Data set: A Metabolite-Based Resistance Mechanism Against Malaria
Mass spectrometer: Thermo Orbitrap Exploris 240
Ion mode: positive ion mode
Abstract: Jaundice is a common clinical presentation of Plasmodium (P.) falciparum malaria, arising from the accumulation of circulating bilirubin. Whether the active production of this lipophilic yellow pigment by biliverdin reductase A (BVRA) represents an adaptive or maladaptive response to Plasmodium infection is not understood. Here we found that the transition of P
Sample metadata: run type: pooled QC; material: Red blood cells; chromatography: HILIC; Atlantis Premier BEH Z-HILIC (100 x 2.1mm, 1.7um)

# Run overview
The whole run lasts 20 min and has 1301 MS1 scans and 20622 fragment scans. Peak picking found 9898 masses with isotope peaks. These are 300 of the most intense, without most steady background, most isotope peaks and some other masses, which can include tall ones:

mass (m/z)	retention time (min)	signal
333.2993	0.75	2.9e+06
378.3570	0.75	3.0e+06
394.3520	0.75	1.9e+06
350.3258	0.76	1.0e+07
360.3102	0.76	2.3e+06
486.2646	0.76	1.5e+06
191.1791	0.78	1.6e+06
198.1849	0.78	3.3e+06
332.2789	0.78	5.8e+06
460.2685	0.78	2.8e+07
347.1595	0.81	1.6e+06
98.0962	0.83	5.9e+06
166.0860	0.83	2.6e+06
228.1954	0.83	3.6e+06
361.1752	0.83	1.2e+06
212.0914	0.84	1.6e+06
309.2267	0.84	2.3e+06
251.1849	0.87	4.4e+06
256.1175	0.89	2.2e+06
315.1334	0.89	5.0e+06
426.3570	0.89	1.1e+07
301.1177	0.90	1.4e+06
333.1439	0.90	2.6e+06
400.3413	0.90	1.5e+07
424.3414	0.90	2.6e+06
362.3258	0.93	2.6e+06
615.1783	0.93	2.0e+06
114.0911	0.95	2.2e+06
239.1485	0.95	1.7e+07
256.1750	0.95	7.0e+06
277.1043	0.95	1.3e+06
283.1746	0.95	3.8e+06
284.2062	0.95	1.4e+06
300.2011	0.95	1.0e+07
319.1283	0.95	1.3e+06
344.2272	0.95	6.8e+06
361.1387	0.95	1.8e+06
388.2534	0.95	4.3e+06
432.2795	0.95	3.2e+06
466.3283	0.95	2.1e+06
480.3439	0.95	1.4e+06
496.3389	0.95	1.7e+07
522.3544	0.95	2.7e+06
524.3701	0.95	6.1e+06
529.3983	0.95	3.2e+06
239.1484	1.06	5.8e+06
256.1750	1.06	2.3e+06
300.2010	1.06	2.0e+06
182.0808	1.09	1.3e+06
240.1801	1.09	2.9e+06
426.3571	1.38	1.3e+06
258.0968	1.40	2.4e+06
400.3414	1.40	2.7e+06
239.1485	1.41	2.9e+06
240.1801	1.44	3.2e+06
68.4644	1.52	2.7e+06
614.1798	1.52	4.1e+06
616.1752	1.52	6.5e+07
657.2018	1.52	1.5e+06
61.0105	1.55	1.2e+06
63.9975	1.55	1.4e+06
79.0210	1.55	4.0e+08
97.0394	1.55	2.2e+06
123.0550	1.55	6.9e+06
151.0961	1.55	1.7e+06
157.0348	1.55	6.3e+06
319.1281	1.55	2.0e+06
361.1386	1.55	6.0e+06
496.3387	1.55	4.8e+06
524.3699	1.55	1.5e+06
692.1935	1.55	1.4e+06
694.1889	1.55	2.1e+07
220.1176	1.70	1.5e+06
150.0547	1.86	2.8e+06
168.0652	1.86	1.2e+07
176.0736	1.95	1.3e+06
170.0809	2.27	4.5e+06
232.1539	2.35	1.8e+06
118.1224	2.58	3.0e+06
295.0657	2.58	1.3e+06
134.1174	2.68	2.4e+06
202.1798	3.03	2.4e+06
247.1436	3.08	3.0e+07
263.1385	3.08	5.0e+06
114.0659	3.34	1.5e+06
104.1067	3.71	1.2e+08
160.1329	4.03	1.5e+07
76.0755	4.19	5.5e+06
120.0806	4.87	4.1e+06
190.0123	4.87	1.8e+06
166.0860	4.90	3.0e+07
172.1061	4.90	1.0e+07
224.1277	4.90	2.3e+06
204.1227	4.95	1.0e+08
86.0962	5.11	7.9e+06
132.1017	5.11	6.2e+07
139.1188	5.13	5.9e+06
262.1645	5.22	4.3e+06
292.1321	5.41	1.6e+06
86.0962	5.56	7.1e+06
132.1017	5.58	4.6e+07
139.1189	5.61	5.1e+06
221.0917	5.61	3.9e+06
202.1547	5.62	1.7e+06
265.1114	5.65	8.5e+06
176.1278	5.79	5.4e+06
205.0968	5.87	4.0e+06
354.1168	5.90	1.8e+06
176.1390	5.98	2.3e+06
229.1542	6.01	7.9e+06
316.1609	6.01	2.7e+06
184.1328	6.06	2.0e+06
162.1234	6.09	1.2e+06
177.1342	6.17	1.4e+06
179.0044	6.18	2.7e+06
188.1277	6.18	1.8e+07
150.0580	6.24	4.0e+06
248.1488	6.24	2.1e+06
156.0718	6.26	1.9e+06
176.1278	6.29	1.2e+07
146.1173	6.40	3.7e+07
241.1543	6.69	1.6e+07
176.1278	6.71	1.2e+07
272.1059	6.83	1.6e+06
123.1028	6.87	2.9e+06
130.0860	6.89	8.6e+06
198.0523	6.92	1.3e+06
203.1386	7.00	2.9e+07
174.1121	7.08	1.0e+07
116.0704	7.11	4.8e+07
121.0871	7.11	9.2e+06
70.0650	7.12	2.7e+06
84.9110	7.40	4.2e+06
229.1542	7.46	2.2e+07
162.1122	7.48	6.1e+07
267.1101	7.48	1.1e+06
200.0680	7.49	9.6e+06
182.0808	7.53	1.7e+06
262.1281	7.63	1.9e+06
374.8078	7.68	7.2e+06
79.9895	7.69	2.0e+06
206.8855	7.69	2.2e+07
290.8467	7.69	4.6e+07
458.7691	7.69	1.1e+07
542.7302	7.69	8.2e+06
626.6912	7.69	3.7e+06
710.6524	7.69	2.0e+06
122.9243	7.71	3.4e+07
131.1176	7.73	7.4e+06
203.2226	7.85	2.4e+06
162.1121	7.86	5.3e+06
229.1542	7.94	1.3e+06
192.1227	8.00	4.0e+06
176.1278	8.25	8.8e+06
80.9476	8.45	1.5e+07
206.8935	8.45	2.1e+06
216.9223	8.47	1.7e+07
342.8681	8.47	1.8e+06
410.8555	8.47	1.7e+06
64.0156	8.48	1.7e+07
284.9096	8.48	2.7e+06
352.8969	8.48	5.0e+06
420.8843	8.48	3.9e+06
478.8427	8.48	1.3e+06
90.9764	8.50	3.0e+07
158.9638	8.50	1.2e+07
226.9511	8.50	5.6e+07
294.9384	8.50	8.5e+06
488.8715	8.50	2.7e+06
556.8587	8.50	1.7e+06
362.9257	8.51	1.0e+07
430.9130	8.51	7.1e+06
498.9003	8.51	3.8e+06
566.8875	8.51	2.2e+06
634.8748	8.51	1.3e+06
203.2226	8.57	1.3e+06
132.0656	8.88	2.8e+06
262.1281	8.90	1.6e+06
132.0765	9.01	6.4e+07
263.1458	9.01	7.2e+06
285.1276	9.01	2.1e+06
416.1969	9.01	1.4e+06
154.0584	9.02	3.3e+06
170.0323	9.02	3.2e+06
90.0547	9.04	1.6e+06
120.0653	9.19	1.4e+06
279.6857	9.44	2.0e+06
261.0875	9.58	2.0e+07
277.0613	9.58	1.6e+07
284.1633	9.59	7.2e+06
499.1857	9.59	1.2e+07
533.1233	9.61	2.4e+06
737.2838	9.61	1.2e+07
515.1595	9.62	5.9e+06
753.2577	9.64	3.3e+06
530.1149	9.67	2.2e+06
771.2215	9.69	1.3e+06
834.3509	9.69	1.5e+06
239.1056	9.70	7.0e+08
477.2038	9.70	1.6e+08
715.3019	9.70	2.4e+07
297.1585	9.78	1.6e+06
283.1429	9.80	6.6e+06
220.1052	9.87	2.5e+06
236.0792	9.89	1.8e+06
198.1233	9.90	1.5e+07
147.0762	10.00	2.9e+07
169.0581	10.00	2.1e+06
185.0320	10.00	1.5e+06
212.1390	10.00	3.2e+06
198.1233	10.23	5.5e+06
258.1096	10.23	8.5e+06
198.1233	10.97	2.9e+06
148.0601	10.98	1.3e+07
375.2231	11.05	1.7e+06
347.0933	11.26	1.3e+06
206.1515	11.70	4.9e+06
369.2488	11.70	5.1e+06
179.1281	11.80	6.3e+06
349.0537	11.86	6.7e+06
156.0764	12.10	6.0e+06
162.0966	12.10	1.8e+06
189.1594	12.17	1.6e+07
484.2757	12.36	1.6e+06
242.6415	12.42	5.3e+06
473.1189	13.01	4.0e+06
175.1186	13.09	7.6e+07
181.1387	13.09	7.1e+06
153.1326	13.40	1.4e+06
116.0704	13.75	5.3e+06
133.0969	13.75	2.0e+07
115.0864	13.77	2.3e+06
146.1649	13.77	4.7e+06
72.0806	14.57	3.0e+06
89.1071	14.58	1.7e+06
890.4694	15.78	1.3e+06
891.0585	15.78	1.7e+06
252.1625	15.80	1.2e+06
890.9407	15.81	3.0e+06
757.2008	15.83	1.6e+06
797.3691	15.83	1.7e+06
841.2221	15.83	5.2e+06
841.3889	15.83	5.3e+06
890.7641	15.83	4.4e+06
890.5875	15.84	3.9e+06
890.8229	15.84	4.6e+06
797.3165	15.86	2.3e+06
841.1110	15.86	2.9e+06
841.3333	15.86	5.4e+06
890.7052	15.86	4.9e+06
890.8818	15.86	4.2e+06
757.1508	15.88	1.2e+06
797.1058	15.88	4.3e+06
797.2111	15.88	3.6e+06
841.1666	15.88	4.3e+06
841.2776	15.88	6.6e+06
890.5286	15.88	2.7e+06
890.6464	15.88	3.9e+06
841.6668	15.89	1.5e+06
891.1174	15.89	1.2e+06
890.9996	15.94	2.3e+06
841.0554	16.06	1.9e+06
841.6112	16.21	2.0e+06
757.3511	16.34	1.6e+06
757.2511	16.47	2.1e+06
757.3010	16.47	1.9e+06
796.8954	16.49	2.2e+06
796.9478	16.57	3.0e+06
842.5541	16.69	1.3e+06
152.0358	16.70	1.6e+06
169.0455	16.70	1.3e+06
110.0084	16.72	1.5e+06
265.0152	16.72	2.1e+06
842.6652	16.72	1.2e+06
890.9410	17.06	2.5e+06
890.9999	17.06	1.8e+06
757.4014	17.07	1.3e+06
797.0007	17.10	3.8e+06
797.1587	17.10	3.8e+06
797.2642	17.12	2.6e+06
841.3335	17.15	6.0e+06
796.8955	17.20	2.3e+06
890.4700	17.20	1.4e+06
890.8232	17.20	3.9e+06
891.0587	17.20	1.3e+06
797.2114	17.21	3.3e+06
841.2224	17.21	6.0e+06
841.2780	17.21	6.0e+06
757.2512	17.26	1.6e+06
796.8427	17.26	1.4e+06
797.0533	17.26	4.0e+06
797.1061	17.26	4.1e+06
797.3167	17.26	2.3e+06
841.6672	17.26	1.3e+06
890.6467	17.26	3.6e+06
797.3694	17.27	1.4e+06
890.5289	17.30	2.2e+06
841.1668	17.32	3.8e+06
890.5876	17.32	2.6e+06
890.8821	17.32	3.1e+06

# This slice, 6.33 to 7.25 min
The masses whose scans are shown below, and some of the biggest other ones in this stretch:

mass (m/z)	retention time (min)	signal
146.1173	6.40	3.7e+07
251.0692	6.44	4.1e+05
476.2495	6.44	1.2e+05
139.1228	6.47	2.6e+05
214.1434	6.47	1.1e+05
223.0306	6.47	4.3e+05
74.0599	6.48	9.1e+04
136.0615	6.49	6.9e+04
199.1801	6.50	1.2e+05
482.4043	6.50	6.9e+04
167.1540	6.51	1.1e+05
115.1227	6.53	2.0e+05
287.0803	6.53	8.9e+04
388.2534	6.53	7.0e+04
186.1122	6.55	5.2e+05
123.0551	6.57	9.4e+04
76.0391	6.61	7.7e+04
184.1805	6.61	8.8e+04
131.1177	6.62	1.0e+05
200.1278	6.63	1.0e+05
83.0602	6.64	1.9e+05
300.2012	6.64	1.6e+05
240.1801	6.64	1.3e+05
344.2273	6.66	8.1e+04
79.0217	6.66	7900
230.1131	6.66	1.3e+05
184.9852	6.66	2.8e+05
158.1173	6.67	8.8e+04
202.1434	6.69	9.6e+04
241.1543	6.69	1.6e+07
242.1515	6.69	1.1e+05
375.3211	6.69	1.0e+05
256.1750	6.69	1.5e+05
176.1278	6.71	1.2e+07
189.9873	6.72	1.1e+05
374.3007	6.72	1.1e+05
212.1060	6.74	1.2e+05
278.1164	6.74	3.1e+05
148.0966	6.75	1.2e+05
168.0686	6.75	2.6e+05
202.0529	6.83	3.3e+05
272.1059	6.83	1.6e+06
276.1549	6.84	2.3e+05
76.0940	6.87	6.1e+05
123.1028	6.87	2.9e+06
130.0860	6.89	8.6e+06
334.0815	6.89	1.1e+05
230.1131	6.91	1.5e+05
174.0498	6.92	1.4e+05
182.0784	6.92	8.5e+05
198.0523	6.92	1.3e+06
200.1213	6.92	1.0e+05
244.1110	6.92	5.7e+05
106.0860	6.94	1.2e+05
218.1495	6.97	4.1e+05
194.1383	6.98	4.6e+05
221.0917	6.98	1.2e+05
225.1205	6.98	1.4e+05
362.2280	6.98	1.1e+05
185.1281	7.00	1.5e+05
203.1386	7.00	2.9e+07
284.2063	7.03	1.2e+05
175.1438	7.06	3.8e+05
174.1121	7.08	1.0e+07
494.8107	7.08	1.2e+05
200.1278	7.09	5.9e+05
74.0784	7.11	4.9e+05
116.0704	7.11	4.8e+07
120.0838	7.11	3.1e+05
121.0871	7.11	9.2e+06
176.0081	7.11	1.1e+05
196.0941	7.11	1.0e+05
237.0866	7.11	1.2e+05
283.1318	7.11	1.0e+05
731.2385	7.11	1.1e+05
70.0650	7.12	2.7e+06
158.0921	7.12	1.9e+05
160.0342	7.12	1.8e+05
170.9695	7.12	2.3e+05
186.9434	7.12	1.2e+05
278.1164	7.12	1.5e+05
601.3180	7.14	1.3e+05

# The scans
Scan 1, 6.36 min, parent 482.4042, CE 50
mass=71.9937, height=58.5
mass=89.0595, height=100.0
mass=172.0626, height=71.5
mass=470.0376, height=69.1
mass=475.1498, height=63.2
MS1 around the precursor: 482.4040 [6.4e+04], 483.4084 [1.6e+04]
Best ion formula, uncertain: C25H56NO7+. This scan alone may not settle the call. Much of the strong signal is not assigned to this ion.

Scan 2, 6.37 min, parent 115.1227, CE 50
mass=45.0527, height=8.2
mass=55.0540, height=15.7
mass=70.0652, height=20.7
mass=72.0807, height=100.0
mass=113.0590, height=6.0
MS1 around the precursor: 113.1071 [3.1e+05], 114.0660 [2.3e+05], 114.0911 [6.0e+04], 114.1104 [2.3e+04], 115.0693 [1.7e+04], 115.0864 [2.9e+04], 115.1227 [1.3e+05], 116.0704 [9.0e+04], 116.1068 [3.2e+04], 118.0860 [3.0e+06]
C6H15N2+; most likely C6H14N2 as [M+H]+. No structure assigned.
Chance of each structure for C6H14N2 [M+H]+: 2,4,5-trimethylimidazolidine, CC1NC(C)C(C)N1 5% | 2-methyl-1,3-diazepane, CC1NCCCCN1 4% | N'-ethenylbutane-1,4-diamine, C=CNCCCCN 4% | 2-(aziridin-1-yl)-2-methylpropan-1-amine, CC(C)(CN)N1CC1 3% | not listed 84%
Peak assignments: m/z 55.0540 C4H7+ | m/z 70.0652 C4H8N+ | m/z 72.0807 C4H10N+

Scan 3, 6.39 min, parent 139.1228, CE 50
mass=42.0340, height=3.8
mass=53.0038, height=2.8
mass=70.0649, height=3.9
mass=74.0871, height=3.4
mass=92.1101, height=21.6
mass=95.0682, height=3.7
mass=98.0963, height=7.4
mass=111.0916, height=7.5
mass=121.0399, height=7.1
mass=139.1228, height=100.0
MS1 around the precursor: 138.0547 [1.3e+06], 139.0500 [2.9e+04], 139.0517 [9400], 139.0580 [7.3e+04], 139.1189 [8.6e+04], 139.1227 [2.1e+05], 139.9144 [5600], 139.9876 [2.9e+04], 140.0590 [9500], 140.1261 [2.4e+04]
Ion formula C8H15N2+; adduct and structure open.

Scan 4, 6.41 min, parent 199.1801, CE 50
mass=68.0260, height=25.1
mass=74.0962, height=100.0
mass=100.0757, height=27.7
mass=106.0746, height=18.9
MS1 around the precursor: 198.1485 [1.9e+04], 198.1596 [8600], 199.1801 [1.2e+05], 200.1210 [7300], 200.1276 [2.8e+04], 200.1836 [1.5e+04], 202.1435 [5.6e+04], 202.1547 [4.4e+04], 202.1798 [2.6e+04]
C11H23N2O+; most likely C11H22N2O as [M+H]+. No structure assigned. Likely class: Organic carbonic acids and derivatives.
Chance of each structure for C11H22N2O [M+H]+: 3-cyclohexyl-1,1-diethylurea, CCN(CC)C(=O)NC1CCCCC1 37% | not listed 63%
Peak assignments: m/z 74.0962 C4H12N+ | m/z 100.0757 C5H10NO+

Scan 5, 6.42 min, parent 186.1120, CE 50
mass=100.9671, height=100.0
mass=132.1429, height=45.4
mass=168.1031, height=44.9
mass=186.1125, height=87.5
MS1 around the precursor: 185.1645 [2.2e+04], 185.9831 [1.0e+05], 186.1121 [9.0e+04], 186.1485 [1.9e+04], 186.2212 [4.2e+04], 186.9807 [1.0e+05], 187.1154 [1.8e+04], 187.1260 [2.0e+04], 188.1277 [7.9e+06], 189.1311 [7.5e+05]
Best ion formula, uncertain: C9H16NO3+. The spectrum may be mixed.

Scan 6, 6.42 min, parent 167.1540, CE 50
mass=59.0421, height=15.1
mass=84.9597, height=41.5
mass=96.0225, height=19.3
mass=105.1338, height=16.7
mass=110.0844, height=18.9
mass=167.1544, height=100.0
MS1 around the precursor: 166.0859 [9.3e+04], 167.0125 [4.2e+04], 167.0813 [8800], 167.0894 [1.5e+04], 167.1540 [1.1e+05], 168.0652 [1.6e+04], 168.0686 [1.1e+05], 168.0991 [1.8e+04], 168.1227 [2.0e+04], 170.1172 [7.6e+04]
Best ion formula, uncertain: C10H19N2+.

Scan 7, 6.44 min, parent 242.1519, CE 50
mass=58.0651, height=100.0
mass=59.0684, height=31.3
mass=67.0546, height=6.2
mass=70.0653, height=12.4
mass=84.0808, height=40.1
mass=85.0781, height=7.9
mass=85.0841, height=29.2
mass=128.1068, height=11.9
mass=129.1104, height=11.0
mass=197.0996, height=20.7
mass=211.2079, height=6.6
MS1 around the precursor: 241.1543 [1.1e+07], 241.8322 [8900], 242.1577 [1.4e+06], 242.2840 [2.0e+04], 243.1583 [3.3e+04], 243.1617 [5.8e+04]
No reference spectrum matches. No formula scored well. Low-mass fragments fit 128.1068 C7H14NO+, 84.0808 C5H10N+, 70.0653 C4H8N+, 58.0651 C3H8N+. Commonly read as 84.0808 (lysine or pipecolate immonium), though other structures fit. The spectrum may be mixed.

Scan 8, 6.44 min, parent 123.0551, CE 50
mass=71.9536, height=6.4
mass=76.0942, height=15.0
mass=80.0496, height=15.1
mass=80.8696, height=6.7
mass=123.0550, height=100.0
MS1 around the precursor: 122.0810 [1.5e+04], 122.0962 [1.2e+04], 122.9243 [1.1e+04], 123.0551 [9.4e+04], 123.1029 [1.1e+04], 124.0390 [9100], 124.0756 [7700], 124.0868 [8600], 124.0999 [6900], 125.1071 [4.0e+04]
C6H7N2O+; most likely C6H6N2O as [M+H]+. No structure assigned.

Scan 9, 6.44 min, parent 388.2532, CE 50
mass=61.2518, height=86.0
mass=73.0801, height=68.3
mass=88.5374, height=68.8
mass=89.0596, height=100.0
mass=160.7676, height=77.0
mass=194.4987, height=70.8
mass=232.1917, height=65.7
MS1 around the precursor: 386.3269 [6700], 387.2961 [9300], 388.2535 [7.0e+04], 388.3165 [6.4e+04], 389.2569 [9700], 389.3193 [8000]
[M+NH4]+ of C16H34O9, probably Octaethylene glycol, OCCOCCOCCOCCOCCOCCOCCOCCO. Much of the strong signal is not assigned to this ion.

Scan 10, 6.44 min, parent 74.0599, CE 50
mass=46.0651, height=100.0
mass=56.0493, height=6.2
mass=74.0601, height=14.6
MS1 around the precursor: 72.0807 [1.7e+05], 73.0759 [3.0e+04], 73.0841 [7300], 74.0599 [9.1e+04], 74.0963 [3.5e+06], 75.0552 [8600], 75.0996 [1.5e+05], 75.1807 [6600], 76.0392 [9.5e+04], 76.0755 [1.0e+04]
[M+H]+ of C3H7NO; best candidate, uncertain: Dimethylformamide, CN(C)C=O. The spectrum may be mixed.
Chance of each structure for C3H7NO [M+H]+: Dimethylformamide, CN(C)C=O 53% | N-Methylacetamide, CNC(C)=O 13% | Aminoacetone, CC(=O)CN 4% | Propanamide, CCC(N)=O 3% | not listed 27%
Peak assignments: m/z 46.0651 C2H8N+ | m/z 56.0493 C3H6N+ | m/z 74.0601 C3H8NO+ precursor

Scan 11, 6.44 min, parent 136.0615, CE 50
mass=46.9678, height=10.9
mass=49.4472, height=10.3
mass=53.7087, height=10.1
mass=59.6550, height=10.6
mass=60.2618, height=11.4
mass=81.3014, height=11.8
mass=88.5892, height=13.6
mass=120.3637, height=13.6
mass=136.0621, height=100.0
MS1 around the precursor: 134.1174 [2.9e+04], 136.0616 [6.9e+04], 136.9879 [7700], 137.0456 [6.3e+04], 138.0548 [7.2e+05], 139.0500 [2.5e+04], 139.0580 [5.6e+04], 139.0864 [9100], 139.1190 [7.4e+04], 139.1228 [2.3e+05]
Ion formula C5H6N5+; adduct and structure open. This scan alone may not settle the call.

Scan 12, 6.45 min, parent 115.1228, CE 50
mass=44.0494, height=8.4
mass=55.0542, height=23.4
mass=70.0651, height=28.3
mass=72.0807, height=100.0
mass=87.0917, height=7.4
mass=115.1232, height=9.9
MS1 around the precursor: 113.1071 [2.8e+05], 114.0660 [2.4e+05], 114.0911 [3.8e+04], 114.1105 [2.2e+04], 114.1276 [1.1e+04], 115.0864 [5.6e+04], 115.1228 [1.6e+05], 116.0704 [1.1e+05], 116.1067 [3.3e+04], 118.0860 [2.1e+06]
C6H15N2+; most likely C6H14N2 as [M+H]+. No structure assigned.
Chance of each structure for C6H14N2 [M+H]+: 2,4,5-trimethylimidazolidine, CC1NC(C)C(C)N1 5% | 2-methyl-1,3-diazepane, CC1NCCCCN1 4% | N'-ethenylbutane-1,4-diamine, C=CNCCCCN 4% | 2-(aziridin-1-yl)-2-methylpropan-1-amine, CC(C)(CN)N1CC1 3% | not listed 84%
Peak assignments: m/z 44.0494 C2H6N+ | m/z 55.0542 C4H7+ | m/z 70.0651 C4H8N+ | m/z 72.0807 C4H10N+ | m/z 87.0917 C4H11N2+ | m/z 115.1232 C6H15N2+ precursor

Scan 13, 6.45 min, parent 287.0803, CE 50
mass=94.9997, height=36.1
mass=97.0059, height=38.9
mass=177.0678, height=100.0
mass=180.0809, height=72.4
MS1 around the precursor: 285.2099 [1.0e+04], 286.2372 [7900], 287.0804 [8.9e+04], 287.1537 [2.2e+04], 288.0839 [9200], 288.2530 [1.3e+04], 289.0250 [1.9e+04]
Best ion formula, uncertain: C9H21O6P2+. This scan alone may not settle the call.

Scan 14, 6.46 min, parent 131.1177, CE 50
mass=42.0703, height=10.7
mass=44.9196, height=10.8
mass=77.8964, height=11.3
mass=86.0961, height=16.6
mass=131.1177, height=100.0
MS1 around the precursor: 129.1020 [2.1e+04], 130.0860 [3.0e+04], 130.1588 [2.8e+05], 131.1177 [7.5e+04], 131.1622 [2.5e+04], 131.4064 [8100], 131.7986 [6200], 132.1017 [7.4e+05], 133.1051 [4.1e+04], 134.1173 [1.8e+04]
C6H15N2O+; most likely C6H14N2O as [M+H]+. No structure assigned.

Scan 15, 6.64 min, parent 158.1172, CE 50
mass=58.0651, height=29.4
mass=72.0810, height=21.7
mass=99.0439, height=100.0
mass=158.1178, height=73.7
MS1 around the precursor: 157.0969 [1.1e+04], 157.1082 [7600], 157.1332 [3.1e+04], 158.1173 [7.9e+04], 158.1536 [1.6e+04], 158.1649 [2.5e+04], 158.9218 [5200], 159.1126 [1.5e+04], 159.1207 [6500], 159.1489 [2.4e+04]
Ion formula C8H16NO2+; adduct and structure open.
Chance of each structure for C8H16NO2 [M]+: trimethyl-[(5-oxooxolan-2-yl)methyl]azanium, C[N+](C)(C)CC1CCC(=O)O1 11% | trimethyl(2-prop-2-enoyloxyethyl)azanium, C=CC(=O)OCC[N+](C)(C)C 4% | not listed 85%
Peak assignments: m/z 58.0651 C3H8N+ | m/z 72.0810 C4H10N+ | m/z 99.0439 C5H7O2+ | m/z 158.1178 C8H16NO2+ precursor

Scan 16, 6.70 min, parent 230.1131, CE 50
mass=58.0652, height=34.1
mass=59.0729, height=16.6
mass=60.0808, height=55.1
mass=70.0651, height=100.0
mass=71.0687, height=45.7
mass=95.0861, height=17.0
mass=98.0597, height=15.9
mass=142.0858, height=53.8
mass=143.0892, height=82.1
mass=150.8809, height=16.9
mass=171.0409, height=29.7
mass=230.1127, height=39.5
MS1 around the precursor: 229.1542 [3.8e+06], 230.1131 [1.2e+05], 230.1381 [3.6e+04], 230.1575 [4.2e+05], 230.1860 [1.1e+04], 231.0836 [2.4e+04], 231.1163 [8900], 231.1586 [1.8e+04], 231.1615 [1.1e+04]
Best ion formula, uncertain: C9H16N3O4+. The call may need more than this one scan. The spectrum may be mixed.
Peak assignments: m/z 58.0652 C3H8N+ | m/z 60.0808 C3H10N+ | m/z 70.0651 C4H8N+ | m/z 95.0861 C7H11+ | m/z 98.0597 C5H8NO+ | m/z 142.0858 C7H12NO2+ | m/z 230.1127 C9H16N3O4+ precursor

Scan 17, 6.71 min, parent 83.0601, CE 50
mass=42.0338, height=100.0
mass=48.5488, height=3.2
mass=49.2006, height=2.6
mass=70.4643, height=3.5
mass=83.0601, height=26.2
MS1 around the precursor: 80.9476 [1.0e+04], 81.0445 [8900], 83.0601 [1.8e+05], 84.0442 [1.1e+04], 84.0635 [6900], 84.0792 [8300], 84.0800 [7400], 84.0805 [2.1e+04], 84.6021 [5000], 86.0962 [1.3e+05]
Ion formula C4H7N2+; adduct and structure open. This scan alone may not settle the call.
Peak assignments: m/z 42.0338 C2H4N+ | m/z 83.0601 C4H7N2+ precursor

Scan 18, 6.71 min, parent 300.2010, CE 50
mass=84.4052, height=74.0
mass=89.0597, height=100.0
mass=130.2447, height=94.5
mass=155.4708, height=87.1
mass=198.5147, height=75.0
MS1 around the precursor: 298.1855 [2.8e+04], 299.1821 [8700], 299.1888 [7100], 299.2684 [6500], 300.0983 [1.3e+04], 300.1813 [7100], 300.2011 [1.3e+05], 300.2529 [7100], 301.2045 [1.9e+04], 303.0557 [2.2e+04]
Best ion formula, uncertain: C12H30NO7+. Another ion of the same compound would help confirm this. Much of the strong signal is not assigned to this ion.

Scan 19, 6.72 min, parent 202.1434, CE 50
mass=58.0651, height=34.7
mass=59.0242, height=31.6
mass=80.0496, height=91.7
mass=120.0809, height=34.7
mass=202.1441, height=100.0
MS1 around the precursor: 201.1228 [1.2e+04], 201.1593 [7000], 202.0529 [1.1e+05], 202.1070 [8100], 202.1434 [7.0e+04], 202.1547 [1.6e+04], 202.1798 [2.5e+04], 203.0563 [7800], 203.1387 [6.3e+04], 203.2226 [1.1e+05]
C10H20NO3+; most likely C10H19NO3 as [M+H]+. No structure assigned. The spectrum may be mixed.
Peak assignments: m/z 58.0651 C3H8N+ | m/z 80.0496 C5H6N+ | m/z 120.0809 C8H10N+ | m/z 202.1441 C10H20NO3+ precursor

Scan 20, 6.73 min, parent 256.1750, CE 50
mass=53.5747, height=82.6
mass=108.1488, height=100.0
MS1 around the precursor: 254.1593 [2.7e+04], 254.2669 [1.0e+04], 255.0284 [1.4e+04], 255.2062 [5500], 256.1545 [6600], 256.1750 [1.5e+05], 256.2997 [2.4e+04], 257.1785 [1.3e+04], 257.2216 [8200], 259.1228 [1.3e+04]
Best ion formula, uncertain: C10H26NO6+. Another ion of the same compound would help confirm this. Much of the strong signal is not assigned to this ion.

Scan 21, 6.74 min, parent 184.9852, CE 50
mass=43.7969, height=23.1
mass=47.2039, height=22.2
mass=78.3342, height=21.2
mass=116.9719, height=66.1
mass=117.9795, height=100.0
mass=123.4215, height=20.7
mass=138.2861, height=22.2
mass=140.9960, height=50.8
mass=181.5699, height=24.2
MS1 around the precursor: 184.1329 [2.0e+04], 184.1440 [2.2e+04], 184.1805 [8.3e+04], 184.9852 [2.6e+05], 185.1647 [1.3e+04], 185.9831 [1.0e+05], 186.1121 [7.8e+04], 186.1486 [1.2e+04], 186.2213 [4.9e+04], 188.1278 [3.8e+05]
Reads as inorganic or metal-containing ion. This scan alone may not settle the call.

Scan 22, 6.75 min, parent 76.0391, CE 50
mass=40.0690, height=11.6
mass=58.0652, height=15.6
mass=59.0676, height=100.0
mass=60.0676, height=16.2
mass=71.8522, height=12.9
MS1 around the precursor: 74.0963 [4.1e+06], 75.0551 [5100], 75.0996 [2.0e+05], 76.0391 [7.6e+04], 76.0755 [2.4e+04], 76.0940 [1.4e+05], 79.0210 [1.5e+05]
Best ion formula, uncertain: C2H6NO2+. Much of the strong signal is not assigned to this ion. The spectrum may be mixed.

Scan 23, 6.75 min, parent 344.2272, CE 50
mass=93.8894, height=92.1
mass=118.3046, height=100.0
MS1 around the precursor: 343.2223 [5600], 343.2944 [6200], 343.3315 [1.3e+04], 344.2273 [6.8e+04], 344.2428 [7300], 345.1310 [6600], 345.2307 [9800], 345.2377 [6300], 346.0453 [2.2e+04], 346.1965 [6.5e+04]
Best ion formula, uncertain: C14H34NO8+. This scan alone may not settle the call. Much of the strong signal is not assigned to this ion.

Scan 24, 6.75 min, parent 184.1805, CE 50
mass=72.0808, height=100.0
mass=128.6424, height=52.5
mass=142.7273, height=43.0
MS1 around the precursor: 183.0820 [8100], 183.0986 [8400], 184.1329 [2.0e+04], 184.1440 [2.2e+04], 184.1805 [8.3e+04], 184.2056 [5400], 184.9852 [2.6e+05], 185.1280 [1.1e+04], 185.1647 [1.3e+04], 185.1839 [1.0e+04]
Ion formula C10H22N3+; adduct and structure open. This scan alone may not settle the call.
Peak assignments: m/z 72.0808 C4H10N+

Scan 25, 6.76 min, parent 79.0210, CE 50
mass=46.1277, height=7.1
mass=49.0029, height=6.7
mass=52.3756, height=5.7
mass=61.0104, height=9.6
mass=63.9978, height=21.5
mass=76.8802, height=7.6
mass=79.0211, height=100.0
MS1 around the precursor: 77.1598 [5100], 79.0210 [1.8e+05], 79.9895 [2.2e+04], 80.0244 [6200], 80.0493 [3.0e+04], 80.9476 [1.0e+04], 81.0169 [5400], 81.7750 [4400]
[M+H]+ of C2H6OS; probably Dimethyl sulfoxide, C[S+](C)[O-] or a near isomer.
Chance of each structure for C2H6OS [M+H]+: Dimethyl sulfoxide, C[S+](C)[O-] 48% | 2-Mercaptoethanol, OCCS 15% | not listed 37%
Peak assignments: m/z 61.0104 C2H5S+ | m/z 79.0211 C2H7OS+ precursor

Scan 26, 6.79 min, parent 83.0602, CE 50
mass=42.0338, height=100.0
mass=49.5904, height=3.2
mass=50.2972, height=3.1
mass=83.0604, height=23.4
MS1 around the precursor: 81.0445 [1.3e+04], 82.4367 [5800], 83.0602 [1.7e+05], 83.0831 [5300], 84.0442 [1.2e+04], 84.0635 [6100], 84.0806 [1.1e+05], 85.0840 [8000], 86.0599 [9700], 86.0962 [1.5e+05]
Ion formula C4H7N2+; adduct and structure open. This scan alone may not settle the call.
Peak assignments: m/z 42.0338 C2H4N+ | m/z 83.0604 C4H7N2+ precursor

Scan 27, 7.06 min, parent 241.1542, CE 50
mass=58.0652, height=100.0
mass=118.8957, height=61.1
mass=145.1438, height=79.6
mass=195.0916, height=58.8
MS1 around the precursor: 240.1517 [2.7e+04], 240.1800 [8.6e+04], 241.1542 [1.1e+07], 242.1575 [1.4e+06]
Best ion formula, uncertain: C12H21N2O3+. Much of the strong signal is not assigned to this ion.

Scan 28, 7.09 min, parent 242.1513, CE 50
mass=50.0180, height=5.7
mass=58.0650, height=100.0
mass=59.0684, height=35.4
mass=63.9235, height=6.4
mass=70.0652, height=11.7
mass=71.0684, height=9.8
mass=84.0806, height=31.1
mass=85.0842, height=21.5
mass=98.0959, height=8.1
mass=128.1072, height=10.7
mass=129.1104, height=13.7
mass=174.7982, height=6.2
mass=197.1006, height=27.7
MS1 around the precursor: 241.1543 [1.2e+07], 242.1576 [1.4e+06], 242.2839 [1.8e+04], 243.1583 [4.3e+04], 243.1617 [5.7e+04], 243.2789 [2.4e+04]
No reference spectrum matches. No formula scored well. Low-mass fragments fit 128.1072 C7H14NO+, 98.0959 C6H12N+, 84.0806 C5H10N+, 70.0652 C4H8N+, 58.0650 C3H8N+. Commonly read as 84.0806 (lysine or pipecolate immonium), though other structures fit. The spectrum may be mixed.

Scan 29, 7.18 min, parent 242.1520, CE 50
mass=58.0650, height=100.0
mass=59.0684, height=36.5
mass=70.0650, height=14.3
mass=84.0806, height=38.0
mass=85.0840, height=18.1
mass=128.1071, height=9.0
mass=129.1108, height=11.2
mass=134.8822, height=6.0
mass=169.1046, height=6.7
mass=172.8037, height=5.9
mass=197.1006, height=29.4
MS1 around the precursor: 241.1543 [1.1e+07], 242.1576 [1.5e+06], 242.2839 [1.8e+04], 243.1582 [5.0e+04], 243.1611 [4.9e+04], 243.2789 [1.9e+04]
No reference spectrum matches. No formula scored well. Low-mass fragments fit 128.1071 C7H14NO+, 84.0806 C5H10N+, 70.0650 C4H8N+, 58.0650 C3H8N+. Commonly read as 84.0806 (lysine or pipecolate immonium), though other structures fit. The spectrum may be mixed.

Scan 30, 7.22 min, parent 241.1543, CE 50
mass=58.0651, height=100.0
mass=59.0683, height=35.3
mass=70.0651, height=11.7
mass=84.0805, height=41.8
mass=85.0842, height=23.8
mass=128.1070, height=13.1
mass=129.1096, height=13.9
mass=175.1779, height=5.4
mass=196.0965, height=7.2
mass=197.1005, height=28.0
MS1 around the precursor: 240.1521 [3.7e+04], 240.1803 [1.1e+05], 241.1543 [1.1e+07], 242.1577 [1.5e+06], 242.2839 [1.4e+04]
Ion formula C12H21N2O3+; adduct and structure open.
Chance of each structure for C12H17NO3 [M+NH4]+: Ethamivan, CCN(CC)C(=O)c1ccc(O)c(OC)c1 15% | not listed 85%
Peak assignments: m/z 58.0651 C3H8N+ | m/z 70.0651 C4H8N+ | m/z 84.0805 C5H10N+ | m/z 128.1070 C7H14NO+ | m/z 196.0965 C10H14NO3+

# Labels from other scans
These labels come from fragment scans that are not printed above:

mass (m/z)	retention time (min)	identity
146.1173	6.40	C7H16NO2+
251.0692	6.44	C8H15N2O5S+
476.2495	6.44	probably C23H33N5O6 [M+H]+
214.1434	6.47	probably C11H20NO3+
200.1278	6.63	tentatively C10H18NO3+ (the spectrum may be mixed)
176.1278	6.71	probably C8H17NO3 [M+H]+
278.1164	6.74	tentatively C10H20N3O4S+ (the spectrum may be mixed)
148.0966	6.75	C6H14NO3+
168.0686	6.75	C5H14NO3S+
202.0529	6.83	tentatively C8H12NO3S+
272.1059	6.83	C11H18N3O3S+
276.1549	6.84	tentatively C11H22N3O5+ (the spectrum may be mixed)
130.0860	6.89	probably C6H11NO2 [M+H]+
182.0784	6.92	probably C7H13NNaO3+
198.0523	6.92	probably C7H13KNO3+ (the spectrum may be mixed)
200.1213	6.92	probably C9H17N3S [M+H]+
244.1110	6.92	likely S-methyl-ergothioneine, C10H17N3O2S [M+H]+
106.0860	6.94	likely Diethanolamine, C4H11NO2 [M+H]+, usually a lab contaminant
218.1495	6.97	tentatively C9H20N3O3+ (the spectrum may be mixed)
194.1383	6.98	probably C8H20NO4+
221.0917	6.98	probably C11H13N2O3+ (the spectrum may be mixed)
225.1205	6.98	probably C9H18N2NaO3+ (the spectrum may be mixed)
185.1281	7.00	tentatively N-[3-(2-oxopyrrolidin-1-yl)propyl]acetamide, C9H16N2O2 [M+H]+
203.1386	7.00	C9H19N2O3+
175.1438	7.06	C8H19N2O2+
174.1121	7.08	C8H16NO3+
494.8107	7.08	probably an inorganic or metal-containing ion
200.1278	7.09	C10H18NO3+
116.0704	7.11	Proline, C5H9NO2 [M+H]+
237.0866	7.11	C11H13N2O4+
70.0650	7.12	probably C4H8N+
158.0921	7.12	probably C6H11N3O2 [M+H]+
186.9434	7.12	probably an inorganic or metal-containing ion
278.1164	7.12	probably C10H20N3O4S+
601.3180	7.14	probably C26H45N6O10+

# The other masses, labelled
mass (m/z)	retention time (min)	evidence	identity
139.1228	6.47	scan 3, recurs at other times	probably C8H15N2+ (perhaps background, or a peak's tail)
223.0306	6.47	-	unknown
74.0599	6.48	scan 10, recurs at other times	tentatively Dimethylformamide, C3H7NO [M+H]+ (the spectrum may be mixed), usually a lab contaminant (perhaps background, or a peak's tail)
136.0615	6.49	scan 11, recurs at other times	probably C5H6N5+ (perhaps background, or a peak's tail)
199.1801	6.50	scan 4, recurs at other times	probably C11H22N2O [M+H]+ (perhaps background, or a peak's tail)
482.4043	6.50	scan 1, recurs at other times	tentatively C25H56NO7+ (the spectrum may be mixed) (perhaps background, or a peak's tail)
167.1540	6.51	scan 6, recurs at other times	tentatively C10H19N2+ (perhaps background, or a peak's tail)
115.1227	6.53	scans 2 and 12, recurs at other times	probably C6H14N2 [M+H]+ (perhaps background, or a peak's tail)
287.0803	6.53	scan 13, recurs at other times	tentatively C9H21O6P2+ (perhaps background, or a peak's tail)
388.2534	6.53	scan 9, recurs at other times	likely Octaethylene glycol, C16H34O9 [M+NH4]+ (the spectrum may be mixed), usually a lab contaminant (perhaps background, or a peak's tail)
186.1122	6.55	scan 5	tentatively C9H16NO3+ (the spectrum may be mixed)
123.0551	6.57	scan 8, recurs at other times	probably C6H6N2O [M+H]+ (perhaps background, or a peak's tail)
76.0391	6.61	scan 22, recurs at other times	tentatively C2H6NO2+ (the spectrum may be mixed) (perhaps background, or a peak's tail)
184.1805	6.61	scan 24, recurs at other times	probably C10H22N3+ (perhaps background, or a peak's tail)
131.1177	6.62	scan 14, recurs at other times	probably C6H14N2O [M+H]+ (perhaps background, or a peak's tail)
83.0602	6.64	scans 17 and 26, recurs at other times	probably C4H7N2+ (perhaps background, or a peak's tail)
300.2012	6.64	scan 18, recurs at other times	tentatively C12H30NO7+ (the spectrum may be mixed) (perhaps background, or a peak's tail)
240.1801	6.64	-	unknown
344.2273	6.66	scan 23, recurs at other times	tentatively C14H34NO8+ (the spectrum may be mixed) (perhaps background, or a peak's tail)
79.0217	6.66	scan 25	likely Dimethyl sulfoxide or an isomer, C2H6OS [M+H]+, usually a lab contaminant
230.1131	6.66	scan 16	tentatively C9H16N3O4+ (the spectrum may be mixed)
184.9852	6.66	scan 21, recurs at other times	probably an inorganic or metal-containing ion (perhaps background, or a peak's tail)
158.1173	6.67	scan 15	C8H16NO2+
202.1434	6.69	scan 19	probably C10H19NO3 [M+H]+ (the spectrum may be mixed)
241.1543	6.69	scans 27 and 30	tentatively C12H21N2O3+ (the spectrum may be mixed)
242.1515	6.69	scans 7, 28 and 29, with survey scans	probably an isotope peak of 241.1543
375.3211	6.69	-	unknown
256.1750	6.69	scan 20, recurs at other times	tentatively C10H26NO6+ (the spectrum may be mixed) (perhaps background, or a peak's tail)
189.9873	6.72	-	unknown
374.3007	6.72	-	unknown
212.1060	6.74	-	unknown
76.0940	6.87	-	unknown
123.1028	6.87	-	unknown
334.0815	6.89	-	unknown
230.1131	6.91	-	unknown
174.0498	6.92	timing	probably [M+2Na-H]+ of the molecule that gives 130.0860 (C6H11NO2)
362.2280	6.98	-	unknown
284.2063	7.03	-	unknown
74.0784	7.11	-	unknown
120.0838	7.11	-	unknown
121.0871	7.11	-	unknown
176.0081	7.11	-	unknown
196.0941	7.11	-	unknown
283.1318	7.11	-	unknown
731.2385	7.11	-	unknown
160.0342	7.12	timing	probably [M+2Na-H]+ of the molecule that gives 116.0704 (Proline)
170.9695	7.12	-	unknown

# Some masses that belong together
- At 6.89 min, 2 masses probably come from one molecule, C6H11NO2: 130.0860 [M+H]+ and 174.0498 [M+2Na-H]+.
- At 7.11 min, 2 masses probably come from one molecule, Proline (C5H9NO2): 116.0704 [M+H]+ and 160.0342 [M+2Na-H]+.